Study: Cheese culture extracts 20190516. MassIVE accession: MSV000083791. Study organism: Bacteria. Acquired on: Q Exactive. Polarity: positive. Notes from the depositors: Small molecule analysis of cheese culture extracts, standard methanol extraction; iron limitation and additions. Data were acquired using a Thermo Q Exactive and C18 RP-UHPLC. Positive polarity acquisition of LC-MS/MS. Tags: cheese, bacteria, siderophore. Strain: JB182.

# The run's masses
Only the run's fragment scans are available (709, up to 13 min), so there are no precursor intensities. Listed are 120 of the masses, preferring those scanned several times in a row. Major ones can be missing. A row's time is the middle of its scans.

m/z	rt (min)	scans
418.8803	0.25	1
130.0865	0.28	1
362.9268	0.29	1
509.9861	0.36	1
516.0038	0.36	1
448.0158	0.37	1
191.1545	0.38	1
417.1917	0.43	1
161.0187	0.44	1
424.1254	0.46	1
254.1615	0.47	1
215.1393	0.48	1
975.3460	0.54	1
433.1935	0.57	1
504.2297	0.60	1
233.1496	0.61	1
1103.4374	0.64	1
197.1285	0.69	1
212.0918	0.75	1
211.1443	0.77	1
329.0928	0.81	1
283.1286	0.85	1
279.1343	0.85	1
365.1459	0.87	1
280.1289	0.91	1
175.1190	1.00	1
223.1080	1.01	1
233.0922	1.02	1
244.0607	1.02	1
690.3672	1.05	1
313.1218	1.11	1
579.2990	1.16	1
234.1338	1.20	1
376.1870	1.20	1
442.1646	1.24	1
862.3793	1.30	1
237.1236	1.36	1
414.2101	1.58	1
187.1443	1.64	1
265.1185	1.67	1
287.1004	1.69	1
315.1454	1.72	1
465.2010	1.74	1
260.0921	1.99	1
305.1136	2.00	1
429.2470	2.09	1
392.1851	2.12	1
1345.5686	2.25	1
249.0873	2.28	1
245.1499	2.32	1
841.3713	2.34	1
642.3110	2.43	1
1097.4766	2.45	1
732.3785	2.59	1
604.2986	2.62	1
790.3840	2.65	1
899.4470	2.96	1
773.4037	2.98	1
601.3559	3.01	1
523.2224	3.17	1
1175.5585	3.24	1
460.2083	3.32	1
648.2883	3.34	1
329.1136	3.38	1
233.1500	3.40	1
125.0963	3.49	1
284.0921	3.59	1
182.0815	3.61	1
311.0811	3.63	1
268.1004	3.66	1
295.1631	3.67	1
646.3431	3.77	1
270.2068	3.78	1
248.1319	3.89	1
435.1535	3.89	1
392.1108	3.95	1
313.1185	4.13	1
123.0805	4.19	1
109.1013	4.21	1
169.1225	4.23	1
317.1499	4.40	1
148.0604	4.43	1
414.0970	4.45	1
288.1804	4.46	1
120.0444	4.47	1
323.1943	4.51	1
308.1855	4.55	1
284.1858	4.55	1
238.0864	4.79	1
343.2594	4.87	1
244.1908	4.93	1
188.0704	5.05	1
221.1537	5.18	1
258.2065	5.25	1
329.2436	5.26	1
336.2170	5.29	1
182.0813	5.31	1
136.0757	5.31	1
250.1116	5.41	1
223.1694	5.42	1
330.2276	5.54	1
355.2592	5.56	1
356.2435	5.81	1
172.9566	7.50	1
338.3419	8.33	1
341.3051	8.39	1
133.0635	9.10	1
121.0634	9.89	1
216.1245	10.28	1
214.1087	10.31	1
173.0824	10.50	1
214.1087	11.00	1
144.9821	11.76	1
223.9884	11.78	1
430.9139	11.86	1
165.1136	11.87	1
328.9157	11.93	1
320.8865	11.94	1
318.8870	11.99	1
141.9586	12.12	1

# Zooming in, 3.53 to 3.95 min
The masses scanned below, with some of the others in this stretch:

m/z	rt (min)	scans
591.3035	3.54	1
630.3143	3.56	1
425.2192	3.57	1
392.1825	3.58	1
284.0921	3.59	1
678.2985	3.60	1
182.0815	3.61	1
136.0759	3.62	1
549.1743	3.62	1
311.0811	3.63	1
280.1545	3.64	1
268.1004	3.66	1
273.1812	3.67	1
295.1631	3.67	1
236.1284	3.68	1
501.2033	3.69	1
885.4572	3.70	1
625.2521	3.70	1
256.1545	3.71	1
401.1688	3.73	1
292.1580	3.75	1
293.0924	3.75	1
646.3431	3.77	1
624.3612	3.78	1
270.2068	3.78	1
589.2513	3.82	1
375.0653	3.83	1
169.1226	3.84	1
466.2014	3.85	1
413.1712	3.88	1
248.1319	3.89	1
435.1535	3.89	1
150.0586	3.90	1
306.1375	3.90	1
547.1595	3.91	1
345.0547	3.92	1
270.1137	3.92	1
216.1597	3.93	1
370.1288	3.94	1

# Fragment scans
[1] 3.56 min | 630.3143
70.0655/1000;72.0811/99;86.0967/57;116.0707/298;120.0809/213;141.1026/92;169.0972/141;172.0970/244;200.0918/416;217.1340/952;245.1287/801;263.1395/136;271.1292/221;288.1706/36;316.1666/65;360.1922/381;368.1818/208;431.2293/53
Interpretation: Fragments with one fitting formula: 172.0970 C8H14NO3+, 169.0972 C8H13N2O2+, 141.1026 C7H13N2O+, 120.0809 C8H10N+, 116.0707 C5H10NO2+, 86.0967 C5H12N+, 72.0811 C4H10N+, 70.0655 C4H8N+. Often a marker: 120.0809 (phenylalanine immonium), 70.0655 (proline immonium); isomers are possible. Ranked ion formulas (unconfirmed): C31H44N5O9+ 0.13.

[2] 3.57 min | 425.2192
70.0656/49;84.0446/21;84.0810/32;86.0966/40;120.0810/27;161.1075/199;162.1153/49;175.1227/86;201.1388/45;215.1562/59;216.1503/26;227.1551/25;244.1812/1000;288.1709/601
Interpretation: Fragments with one fitting formula: 161.1075 C10H13N2+. Ranked ion formulas (unconfirmed): C23H29N4O4+ 0.17.

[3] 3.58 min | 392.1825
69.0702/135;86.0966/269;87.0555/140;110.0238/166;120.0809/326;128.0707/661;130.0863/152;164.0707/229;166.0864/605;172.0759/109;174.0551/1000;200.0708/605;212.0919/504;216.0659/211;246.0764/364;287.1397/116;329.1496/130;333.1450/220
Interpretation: Ranked ion formulas (unconfirmed): C19H26N3O6+ 0.54. Top candidate: [M+H]+ of C19H25N3O6. Assuming C19H26N3O6+: assigned ions: 333.1450 C17H21N2O5+, 329.1496 C18H21N2O4+, 287.1397 C16H19N2O3+, 246.0764 C13H12NO4+, 216.0659 C12H10NO3+, 212.0919 C10H14NO4+, 200.0708 C12H10NO2+, 174.0551 C10H8NO2+, 172.0759 C11H10NO+, 166.0864 C9H12NO2+, 164.0707 C9H10NO2+, 130.0863 C6H12NO2+, 128.0707 C6H10NO2+, 120.0809 C8H10N+, 110.0238 C5H4NO2+, 87.0555 C3H7N2O+, 86.0966 C5H12N+, 69.0702 C5H9+.

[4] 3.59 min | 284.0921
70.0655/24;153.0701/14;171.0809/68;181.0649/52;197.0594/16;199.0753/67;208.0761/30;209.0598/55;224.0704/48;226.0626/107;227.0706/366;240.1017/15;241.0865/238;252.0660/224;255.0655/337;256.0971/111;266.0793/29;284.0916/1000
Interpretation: The ion is C16H14NO4+. Confidence 0.99.
Assigned peaks:
m/z 284.0916 precursor
m/z 256.0971 C15H14NO3+ (loss of CO)
m/z 255.0655 C15H11O4+ (loss of CH3N)
m/z 252.0660 C15H10NO3+ (loss of CH4O)
m/z 241.0865 C15H13O3+ (loss of HNCO)
m/z 240.1017 C15H14NO2+ (loss of CO2)
m/z 227.0706 C14H11O3+ (loss of C2H3NO)
m/z 226.0626 C14H10O3+•
m/z 224.0704 C14H10NO2+ (loss of C2H4O2)
m/z 209.0598 C14H9O2+ (loss of C2H5NO2)
m/z 208.0761 C14H10NO+ (loss of C2H4O3)
m/z 199.0753 C13H11O2+ (loss of C3H3NO2)
m/z 197.0594 C13H9O2+ (loss of C3H5NO2)
m/z 181.0649 C13H9O+
m/z 171.0809 C12H11O+
m/z 70.0655 C4H8N+

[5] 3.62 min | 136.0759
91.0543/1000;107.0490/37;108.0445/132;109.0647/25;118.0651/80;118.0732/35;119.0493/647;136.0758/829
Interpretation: The ion is C8H10NO+. Possibly formed in the source. Confidence 1.00.
Assigned peaks:
m/z 136.0758 precursor
m/z 119.0493 C8H7O+ (loss of NH3)
m/z 118.0651 C8H8N+ (loss of H2O)
m/z 108.0445 C6H6NO+ (loss of C2H4)
m/z 91.0543 C7H7+ (loss of CH3NO)

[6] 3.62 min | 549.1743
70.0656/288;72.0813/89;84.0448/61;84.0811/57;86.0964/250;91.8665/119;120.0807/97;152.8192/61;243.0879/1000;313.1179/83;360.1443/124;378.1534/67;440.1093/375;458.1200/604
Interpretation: Fragments with one fitting formula: 120.0807 C8H10N+, 86.0964 C5H12N+, 84.0811 C5H10N+, 84.0448 C4H6NO+, 72.0813 C4H10N+, 70.0656 C4H8N+. Often a marker: 86.0964 (leucine or isoleucine immonium), 70.0656 (proline immonium); isomers are possible.

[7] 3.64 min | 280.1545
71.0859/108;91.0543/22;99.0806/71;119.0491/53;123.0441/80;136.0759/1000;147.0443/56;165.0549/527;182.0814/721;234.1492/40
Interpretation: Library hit: CCCCCC(=O)NC(Cc1ccc(O)cc1)C(=O)O; C15H21NO4; [M+H]+.
Assigned peaks:
m/z 234.1492 C14H20NO2+ (loss of CH2O2)
m/z 182.0814 C9H12NO3+ (loss of C6H10O)
m/z 165.0549 C9H9O3+
m/z 147.0443 C9H7O2+
m/z 136.0759 C8H10NO+ tyrosine immonium
m/z 123.0441 C7H7O2+
m/z 119.0491 C8H7O+
m/z 99.0806 C6H11O+
m/z 91.0543 C7H7+ benzyl/tropylium
m/z 71.0859 C5H11+

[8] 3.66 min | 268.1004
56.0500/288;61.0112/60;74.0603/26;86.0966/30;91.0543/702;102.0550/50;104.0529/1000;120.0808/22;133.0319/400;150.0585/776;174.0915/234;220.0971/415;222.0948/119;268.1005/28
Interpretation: [M+H]+ of C13H17NO3S; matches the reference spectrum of CSCCC(NC(=O)Cc1ccccc1)C(=O)O.
Assigned peaks:
m/z 268.1005 precursor
m/z 222.0948 C12H16NOS+ (loss of CH2O2)
m/z 220.0971 C12H14NO3+ (loss of CH4S)
m/z 174.0915 C11H12NO+ (loss of C2H6O2S)
m/z 150.0585 C5H12NO2S+
m/z 133.0319 C5H9O2S+
m/z 104.0529 C4H10NS+
m/z 102.0550 C4H8NO2+
m/z 91.0543 C7H7+ benzyl/tropylium
m/z 74.0603 C3H8NO+
m/z 61.0112 C2H5S+
m/z 56.0500 C3H6N+

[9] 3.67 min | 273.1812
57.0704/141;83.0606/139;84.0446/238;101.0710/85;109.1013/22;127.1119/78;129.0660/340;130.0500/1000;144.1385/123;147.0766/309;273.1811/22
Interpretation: C13H24N2O4, [M+H]+, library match (level 2). SMILES C(CCCC)CCC(=O)NC(CCC(N)=O)C(=O)O.
Assigned peaks:
m/z 273.1811 precursor
m/z 147.0766 C5H11N2O3+
m/z 144.1385 C8H18NO+
m/z 130.0500 C5H8NO3+
m/z 129.0660 C5H9N2O2+
m/z 127.1119 C8H15O+
m/z 109.1013 C8H13+
m/z 101.0710 C4H9N2O+
m/z 84.0446 C4H6NO+
m/z 83.0606 C4H7N2+
m/z 57.0704 C4H9+

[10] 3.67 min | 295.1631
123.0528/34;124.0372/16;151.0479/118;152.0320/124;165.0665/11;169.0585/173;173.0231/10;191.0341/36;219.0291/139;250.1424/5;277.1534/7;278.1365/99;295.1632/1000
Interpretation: Elutes with scan 9, and together they fit one molecule, C13H24N2O4, as [M+H]+ there and [M+Na]+ here. The ion is then C13H24N2NaO4+.
Assigned peaks:
m/z 295.1632 precursor
m/z 278.1365 C13H21NNaO4+ (loss of NH3)
m/z 277.1534 C13H22N2NaO3+ (loss of H2O)
m/z 169.0585 C5H10N2NaO3+
m/z 152.0320 C5H7NNaO3+
m/z 151.0479 C5H8N2NaO2+
m/z 124.0372 C4H7NNaO2+
m/z 123.0528 C4H8N2NaO+
Chance of each structure for C13H24N2O4 [M+Na]+:
N-octanoylglutamine, CCCCCCCC(=O)NC(CCC(N)=O)C(=O)O, p=21%
other, p=79%

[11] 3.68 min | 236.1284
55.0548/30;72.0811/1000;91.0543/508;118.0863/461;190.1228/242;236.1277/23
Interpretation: C13H17NO3, [M+H]+, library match (level 2). SMILES CC(C)C(NC(=O)Cc1ccccc1)C(=O)O.
Assigned peaks:
m/z 236.1277 precursor
m/z 190.1228 C12H16NO+ (loss of CH2O2)
m/z 118.0863 C5H12NO2+
m/z 91.0543 C7H7+ benzyl/tropylium
m/z 72.0811 C4H10N+ valine immonium
m/z 55.0548 C4H7+

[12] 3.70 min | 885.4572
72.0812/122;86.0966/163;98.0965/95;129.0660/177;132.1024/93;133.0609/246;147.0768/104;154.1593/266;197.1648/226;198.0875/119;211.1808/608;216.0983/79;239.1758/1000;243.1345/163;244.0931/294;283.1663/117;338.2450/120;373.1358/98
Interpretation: Fragments with one fitting formula: 154.1593 C10H20N+, 147.0768 C5H11N2O3+, 132.1024 C6H14NO2+, 129.0660 C5H9N2O2+, 98.0965 C6H12N+, 86.0966 C5H12N+, 72.0812 C4H10N+. Often a marker: 86.0966 (leucine or isoleucine immonium); isomers are possible.

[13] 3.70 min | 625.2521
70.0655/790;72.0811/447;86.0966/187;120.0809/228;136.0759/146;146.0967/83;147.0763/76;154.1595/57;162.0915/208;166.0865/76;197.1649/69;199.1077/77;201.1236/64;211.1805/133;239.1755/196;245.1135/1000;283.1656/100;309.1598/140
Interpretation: Fragments with one fitting formula: 166.0865 C9H12NO2+, 154.1595 C10H20N+, 147.0763 C5H11N2O3+, 146.0967 C10H12N+, 136.0759 C8H10NO+, 120.0809 C8H10N+, 86.0966 C5H12N+, 72.0811 C4H10N+, 70.0655 C4H8N+. Often a marker: 120.0809 (phenylalanine immonium), 86.0966 (leucine or isoleucine immonium), 70.0655 (proline immonium); isomers are possible. Ranked ion formulas (unconfirmed): C34H36F3N2O6+ 0.47.

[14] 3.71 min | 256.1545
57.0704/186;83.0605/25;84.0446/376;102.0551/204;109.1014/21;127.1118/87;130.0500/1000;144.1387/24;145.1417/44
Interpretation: The ion is C13H22NO4+. Confidence 1.00. Class: Carboxylic acids and derivatives.
Assigned peaks:
m/z 130.0500 C5H8NO3+
m/z 127.1118 C8H15O+
m/z 102.0551 C4H8NO2+
m/z 84.0446 C4H6NO+
m/z 57.0704 C4H9+

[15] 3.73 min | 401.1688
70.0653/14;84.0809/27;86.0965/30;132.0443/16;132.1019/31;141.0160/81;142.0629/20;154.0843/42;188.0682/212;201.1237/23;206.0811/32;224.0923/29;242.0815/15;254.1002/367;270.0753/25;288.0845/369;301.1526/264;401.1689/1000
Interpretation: Ion C19H26N2NaO6+, likely [M+Na]+ of C19H26N2O6; structure open. Confidence 0.99. Class: Carboxylic acids and derivatives.
Assigned peaks:
m/z 401.1689 precursor
m/z 301.1526 C15H22N2NaO3+
m/z 288.0845 C13H15NNaO5+
m/z 254.1002 C10H17NNaO5+
m/z 224.0923 C11H14NO4+
m/z 206.0811 C11H12NO3+
m/z 201.1237 C9H17N2O3+
m/z 188.0682 C9H11NNaO2+
m/z 154.0843 C6H13NNaO2+
m/z 142.0629 C8H9NNa+
m/z 141.0160 C4H6NaO4+
m/z 132.1019 C6H14NO2+
m/z 132.0443 C8H6NO+
m/z 86.0965 C5H12N+
m/z 84.0809 C5H10N+
Chance of each structure for C19H26N2O6 [M+Na]+:
CC(C)CC(NC(=O)CCC(=O)O)C(=O)NC(Cc1ccccc1)C(=O)O (in silico), p=14%
CCC(C)C(NC(=O)CCC(=O)O)C(=O)NC(Cc1ccccc1)C(=O)O (in silico), p=3%
other, p=83%

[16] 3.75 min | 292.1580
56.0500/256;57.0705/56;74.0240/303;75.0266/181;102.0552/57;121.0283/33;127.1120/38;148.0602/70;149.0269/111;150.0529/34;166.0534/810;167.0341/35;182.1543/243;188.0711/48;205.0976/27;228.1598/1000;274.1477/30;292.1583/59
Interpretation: Ion C13H26NO4S+, likely [M+H]+ of C13H25NO4S; structure open. Confidence 0.99. Class: Carboxylic acids and derivatives.
Assigned peaks:
m/z 292.1583 precursor
m/z 228.1598 C12H22NO3+ (loss of CH4OS)
m/z 182.1543 C11H20NO+
m/z 166.0534 C5H12NO3S+
m/z 149.0269 C5H9O3S+
m/z 148.0602 C5H10NO4+
m/z 102.0552 C4H8NO2+
m/z 75.0266 C3H7S+
m/z 74.0240 C2H4NO2+
m/z 57.0705 C4H9+
m/z 56.0500 C3H6N+
Chance of each structure for C13H25NO4S [M+H]+:
CCCCCCCC(=O)NC(CCS(C)=O)C(=O)O (in silico), p=22%
other, p=78%

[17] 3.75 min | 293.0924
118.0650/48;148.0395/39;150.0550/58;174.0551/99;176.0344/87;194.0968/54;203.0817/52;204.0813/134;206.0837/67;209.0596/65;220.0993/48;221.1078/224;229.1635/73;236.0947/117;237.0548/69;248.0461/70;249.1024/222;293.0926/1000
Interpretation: Ion C17H13N2O3+, likely [M+H]+ of C17H12N2O3; structure open. Confidence 0.79.
Assigned peaks:
m/z 293.0926 precursor
m/z 249.1024 C16H13N2O+ (loss of CO2)
m/z 237.0548 C15H9O3+ (loss of C2H4N2)
m/z 236.0947 C15H12N2O+•
m/z 221.1078 C15H13N2+ (loss of C2O3)
m/z 220.0993 C15H12N2+•
m/z 209.0596 C14H9O2+ (loss of C3H4N2O)
m/z 206.0837 C14H10N2+•
m/z 204.0813 C15H10N+ (loss of C2H3NO3)
m/z 194.0968 C14H12N+ (loss of C3HNO3)
m/z 176.0344 C9H6NO3+
m/z 174.0551 C10H8NO2+
m/z 150.0550 C8H8NO2+
m/z 148.0395 C8H6NO2+
m/z 118.0650 C8H8N+

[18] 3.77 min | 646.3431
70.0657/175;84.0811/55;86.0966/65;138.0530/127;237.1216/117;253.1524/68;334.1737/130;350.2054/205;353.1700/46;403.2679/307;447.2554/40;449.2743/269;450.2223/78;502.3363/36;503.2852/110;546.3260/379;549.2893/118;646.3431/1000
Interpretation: Fragments with one fitting formula: 86.0966 C5H12N+, 84.0811 C5H10N+, 70.0657 C4H8N+. Often a marker: 86.0966 (leucine or isoleucine immonium), 70.0657 (proline immonium); isomers are possible.

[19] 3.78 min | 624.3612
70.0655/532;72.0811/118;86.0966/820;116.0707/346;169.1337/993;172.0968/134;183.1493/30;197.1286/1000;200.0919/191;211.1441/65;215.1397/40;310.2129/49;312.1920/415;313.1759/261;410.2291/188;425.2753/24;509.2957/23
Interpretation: Fragments with one fitting formula: 172.0968 C8H14NO3+, 169.1337 C9H17N2O+, 116.0707 C5H10NO2+, 86.0966 C5H12N+, 72.0811 C4H10N+, 70.0655 C4H8N+. Often a marker: 86.0966 (leucine or isoleucine immonium), 70.0655 (proline immonium); isomers are possible. Ranked ion formulas (unconfirmed): C30H50N5O9+ 0.50.

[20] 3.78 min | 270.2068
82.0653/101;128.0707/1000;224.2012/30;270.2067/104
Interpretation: Ion C15H28NO3+, likely [M+H]+ of C15H27NO3; structure open. Confidence 0.74. Class: Fatty Acyls.
Assigned peaks:
m/z 270.2067 precursor
m/z 128.0707 C6H10NO2+
m/z 82.0653 C5H8N+

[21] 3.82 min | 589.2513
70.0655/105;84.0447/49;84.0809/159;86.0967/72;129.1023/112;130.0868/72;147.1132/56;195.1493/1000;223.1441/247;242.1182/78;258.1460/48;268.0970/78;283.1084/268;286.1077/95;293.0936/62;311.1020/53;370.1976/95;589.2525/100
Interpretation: Fragments with one fitting formula: 147.1132 C6H15N2O2+, 130.0868 C6H12NO2+, 129.1023 C6H13N2O+, 86.0967 C5H12N+, 84.0809 C5H10N+, 70.0655 C4H8N+. Often a marker: 84.0809 (lysine or pipecolate immonium); isomers are possible.

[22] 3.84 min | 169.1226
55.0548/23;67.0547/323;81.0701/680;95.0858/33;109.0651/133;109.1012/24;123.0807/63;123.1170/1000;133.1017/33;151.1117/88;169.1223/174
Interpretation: The ion is C10H17O2+. Confidence 1.00.
Assigned peaks:
m/z 169.1223 precursor
m/z 151.1117 C10H15O+ (loss of H2O)
m/z 123.1170 C9H15+ (loss of CH2O2)
m/z 123.0807 C8H11O+ (loss of C2H6O)
m/z 109.0651 C7H9O+ (loss of C3H8O)
m/z 81.0701 C6H9+ (loss of C4H8O2)
m/z 67.0547 C5H7+

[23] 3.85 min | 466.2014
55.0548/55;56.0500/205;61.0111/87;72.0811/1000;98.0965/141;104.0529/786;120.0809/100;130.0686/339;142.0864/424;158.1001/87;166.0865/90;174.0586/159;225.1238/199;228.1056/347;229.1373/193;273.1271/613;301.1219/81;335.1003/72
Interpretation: Fragments with one fitting formula: 166.0865 C9H12NO2+, 142.0864 C7H12NO2+, 120.0809 C8H10N+, 98.0965 C6H12N+, 72.0811 C4H10N+, 56.0500 C3H6N+, 55.0548 C4H7+. Ranked ion formulas (unconfirmed): C22H32N3O6S+ 0.45.

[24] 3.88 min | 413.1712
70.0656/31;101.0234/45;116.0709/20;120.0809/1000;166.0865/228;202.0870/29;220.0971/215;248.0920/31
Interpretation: [M+H]+ of C22H24N2O6; a weak lead is O=C(O)CCC(=O)NC(Cc1ccccc1)C(=O)NC(Cc1ccccc1)C(=O)O or something close to it. Confidence 0.67. Class: Carboxylic acids and derivatives.
Assigned peaks:
m/z 220.0971 C12H14NO3+
m/z 166.0865 C9H12NO2+
m/z 120.0809 C8H10N+
m/z 101.0234 C4H5O3+

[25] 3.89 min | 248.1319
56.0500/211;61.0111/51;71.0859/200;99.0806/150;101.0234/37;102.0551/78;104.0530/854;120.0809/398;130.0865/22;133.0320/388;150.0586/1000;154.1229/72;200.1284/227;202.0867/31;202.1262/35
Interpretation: Tentatively Met-C6:0, CCCCCC(=O)NC(CCSC)C(=O)O (C11H21NO3S, [M+H]+). Confidence 0.56. Class: Carboxylic acids and derivatives.
Assigned peaks:
m/z 200.1284 C10H18NO3+ (loss of CH4S)
m/z 154.1229 C9H16NO+ (loss of C2H6O2S)
m/z 150.0586 C5H12NO2S+ (loss of C6H10O)
m/z 133.0320 C5H9O2S+
m/z 120.0809 C8H10N+
m/z 104.0530 C4H10NS+
m/z 102.0551 C4H8NO2+
m/z 99.0806 C6H11O+
m/z 71.0859 C5H11+
m/z 61.0111 C2H5S+
m/z 56.0500 C3H6N+
Chance of each structure for C11H21NO3S [M+H]+:
Met-C6:0, CCCCCC(=O)NC(CCSC)C(=O)O, p=56%
other, p=44%

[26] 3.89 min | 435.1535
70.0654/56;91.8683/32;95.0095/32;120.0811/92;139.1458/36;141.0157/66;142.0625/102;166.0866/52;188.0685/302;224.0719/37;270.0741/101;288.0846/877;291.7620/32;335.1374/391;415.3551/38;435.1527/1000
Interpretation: Elutes with scan 24, and the two masses fit one molecule, C22H24N2O6, as [M+H]+ there and [M+Na]+ here. [M+Na]+ of C22H24N2O6; a weak lead is O=C(O)CCC(=O)NC(Cc1ccccc1)C(=O)NC(Cc1ccccc1)C(=O)O or something close to it. Confidence 0.61. Class: Carboxylic acids and derivatives. This ion alone may not settle the call.
Assigned peaks:
m/z 435.1527 precursor
m/z 335.1374 C18H20N2NaO3+
m/z 288.0846 C13H15NNaO5+
m/z 270.0741 C13H13NNaO4+
m/z 224.0719 C14H10NO2+
m/z 188.0685 C9H11NNaO2+
m/z 166.0866 C9H12NO2+
m/z 142.0625 C8H9NNa+
m/z 141.0157 C4H6NaO4+
m/z 120.0811 C8H10N+
m/z 70.0654 C4H8N+

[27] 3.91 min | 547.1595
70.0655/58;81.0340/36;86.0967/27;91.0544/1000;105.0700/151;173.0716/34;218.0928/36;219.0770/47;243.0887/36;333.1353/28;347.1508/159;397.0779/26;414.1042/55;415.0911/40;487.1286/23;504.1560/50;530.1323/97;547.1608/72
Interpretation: Fragments with one fitting formula: 105.0700 C8H9+, 91.0544 C7H7+, 70.0655 C4H8N+. Often a marker: 91.0544 (benzyl or tropylium); isomers are possible.

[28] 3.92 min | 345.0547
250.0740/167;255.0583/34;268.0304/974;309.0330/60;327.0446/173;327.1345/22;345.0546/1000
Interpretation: Mass differences fit H2O to 327.0446. Ranked ion formulas (unconfirmed): C16H13N2O5S+ 0.46.

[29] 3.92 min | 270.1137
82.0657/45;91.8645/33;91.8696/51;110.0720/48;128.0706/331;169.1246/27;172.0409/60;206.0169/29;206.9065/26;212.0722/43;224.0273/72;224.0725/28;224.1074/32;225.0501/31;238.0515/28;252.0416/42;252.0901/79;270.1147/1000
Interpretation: Appears at about the same time as scan 25, and together they fit one molecule, C11H21NO3S, as [M+H]+ there and [M+Na]+ here. Going by this scan only: Fragments with one fitting formula: 82.0657 C5H8N+.

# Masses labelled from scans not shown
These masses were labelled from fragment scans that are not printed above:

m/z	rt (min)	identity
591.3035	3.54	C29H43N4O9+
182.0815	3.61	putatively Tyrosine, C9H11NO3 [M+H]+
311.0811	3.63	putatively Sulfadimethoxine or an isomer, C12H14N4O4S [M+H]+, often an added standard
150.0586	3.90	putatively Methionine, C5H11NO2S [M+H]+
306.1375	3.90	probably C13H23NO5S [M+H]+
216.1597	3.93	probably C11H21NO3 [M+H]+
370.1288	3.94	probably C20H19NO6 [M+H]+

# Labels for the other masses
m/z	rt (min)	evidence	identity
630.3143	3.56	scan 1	unassigned
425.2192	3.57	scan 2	unassigned
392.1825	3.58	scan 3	unassigned
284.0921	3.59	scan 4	C16H14NO4+
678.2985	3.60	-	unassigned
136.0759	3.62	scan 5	C8H10NO+
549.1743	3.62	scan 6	unassigned
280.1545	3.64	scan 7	putatively CCCCCC(=O)NC(Cc1ccc(O)cc1)C(=O)O, C15H21NO4 [M+H]+
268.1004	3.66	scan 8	putatively CSCCC(NC(=O)Cc1ccccc1)C(=O)O, C13H17NO3S [M+H]+
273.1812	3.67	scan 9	putatively CCCCCCCC(=O)NC(CCC(N)=O)C(=O)O, C13H24N2O4 [M+H]+
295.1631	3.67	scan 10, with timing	probably [M+Na]+ of the molecule that gives 273.1812 (putatively CCCCCCCC(=O)NC(CCC(N)=O)C(=O)O)
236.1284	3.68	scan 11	putatively CC(C)C(NC(=O)Cc1ccccc1)C(=O)O, C13H17NO3 [M+H]+
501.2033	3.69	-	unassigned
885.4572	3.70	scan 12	unassigned
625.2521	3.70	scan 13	unassigned
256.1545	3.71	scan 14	C13H22NO4+
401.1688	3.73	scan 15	probably C19H26N2O6 [M+Na]+
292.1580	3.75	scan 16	probably C13H25NO4S [M+H]+
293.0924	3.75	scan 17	probably C17H12N2O3 [M+H]+
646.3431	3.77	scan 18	unassigned
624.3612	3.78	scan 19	unassigned
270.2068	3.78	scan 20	probably C15H27NO3 [M+H]+
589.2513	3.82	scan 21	unassigned
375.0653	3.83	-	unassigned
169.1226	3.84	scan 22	C10H17O2+
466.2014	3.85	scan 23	unassigned
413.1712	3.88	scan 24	tentatively O=C(O)CCC(=O)NC(Cc1ccccc1)C(=O)NC(Cc1ccccc1)C(=O)O or an isomer, C22H24N2O6 [M+H]+
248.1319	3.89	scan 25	tentatively Met-C6:0, C11H21NO3S [M+H]+
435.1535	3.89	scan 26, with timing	probably [M+Na]+ of the molecule that gives 413.1712 (C22H24N2O6)
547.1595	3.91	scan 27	unassigned
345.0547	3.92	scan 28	unassigned
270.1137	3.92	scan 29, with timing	probably [M+Na]+ of the molecule that gives 248.1319 (tentatively Met-C6:0)

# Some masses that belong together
- At 3.67 min, 2 masses probably come from one molecule, putatively CCCCCCCC(=O)NC(CCC(N)=O)C(=O)O (C13H24N2O4): 273.1812 [M+H]+ and 295.1631 [M+Na]+.
- At 3.88 min, 2 masses probably come from one molecule, tentatively O=C(O)CCC(=O)NC(Cc1ccccc1)C(=O)NC(Cc1ccccc1)C(=O)O or an isomer (C22H24N2O6): 413.1712 [M+H]+ and 435.1535 [M+Na]+.
- At 3.89 min, 2 masses probably come from one molecule, tentatively Met-C6:0 (C11H21NO3S): 248.1319 [M+H]+ and 270.1137 [M+Na]+.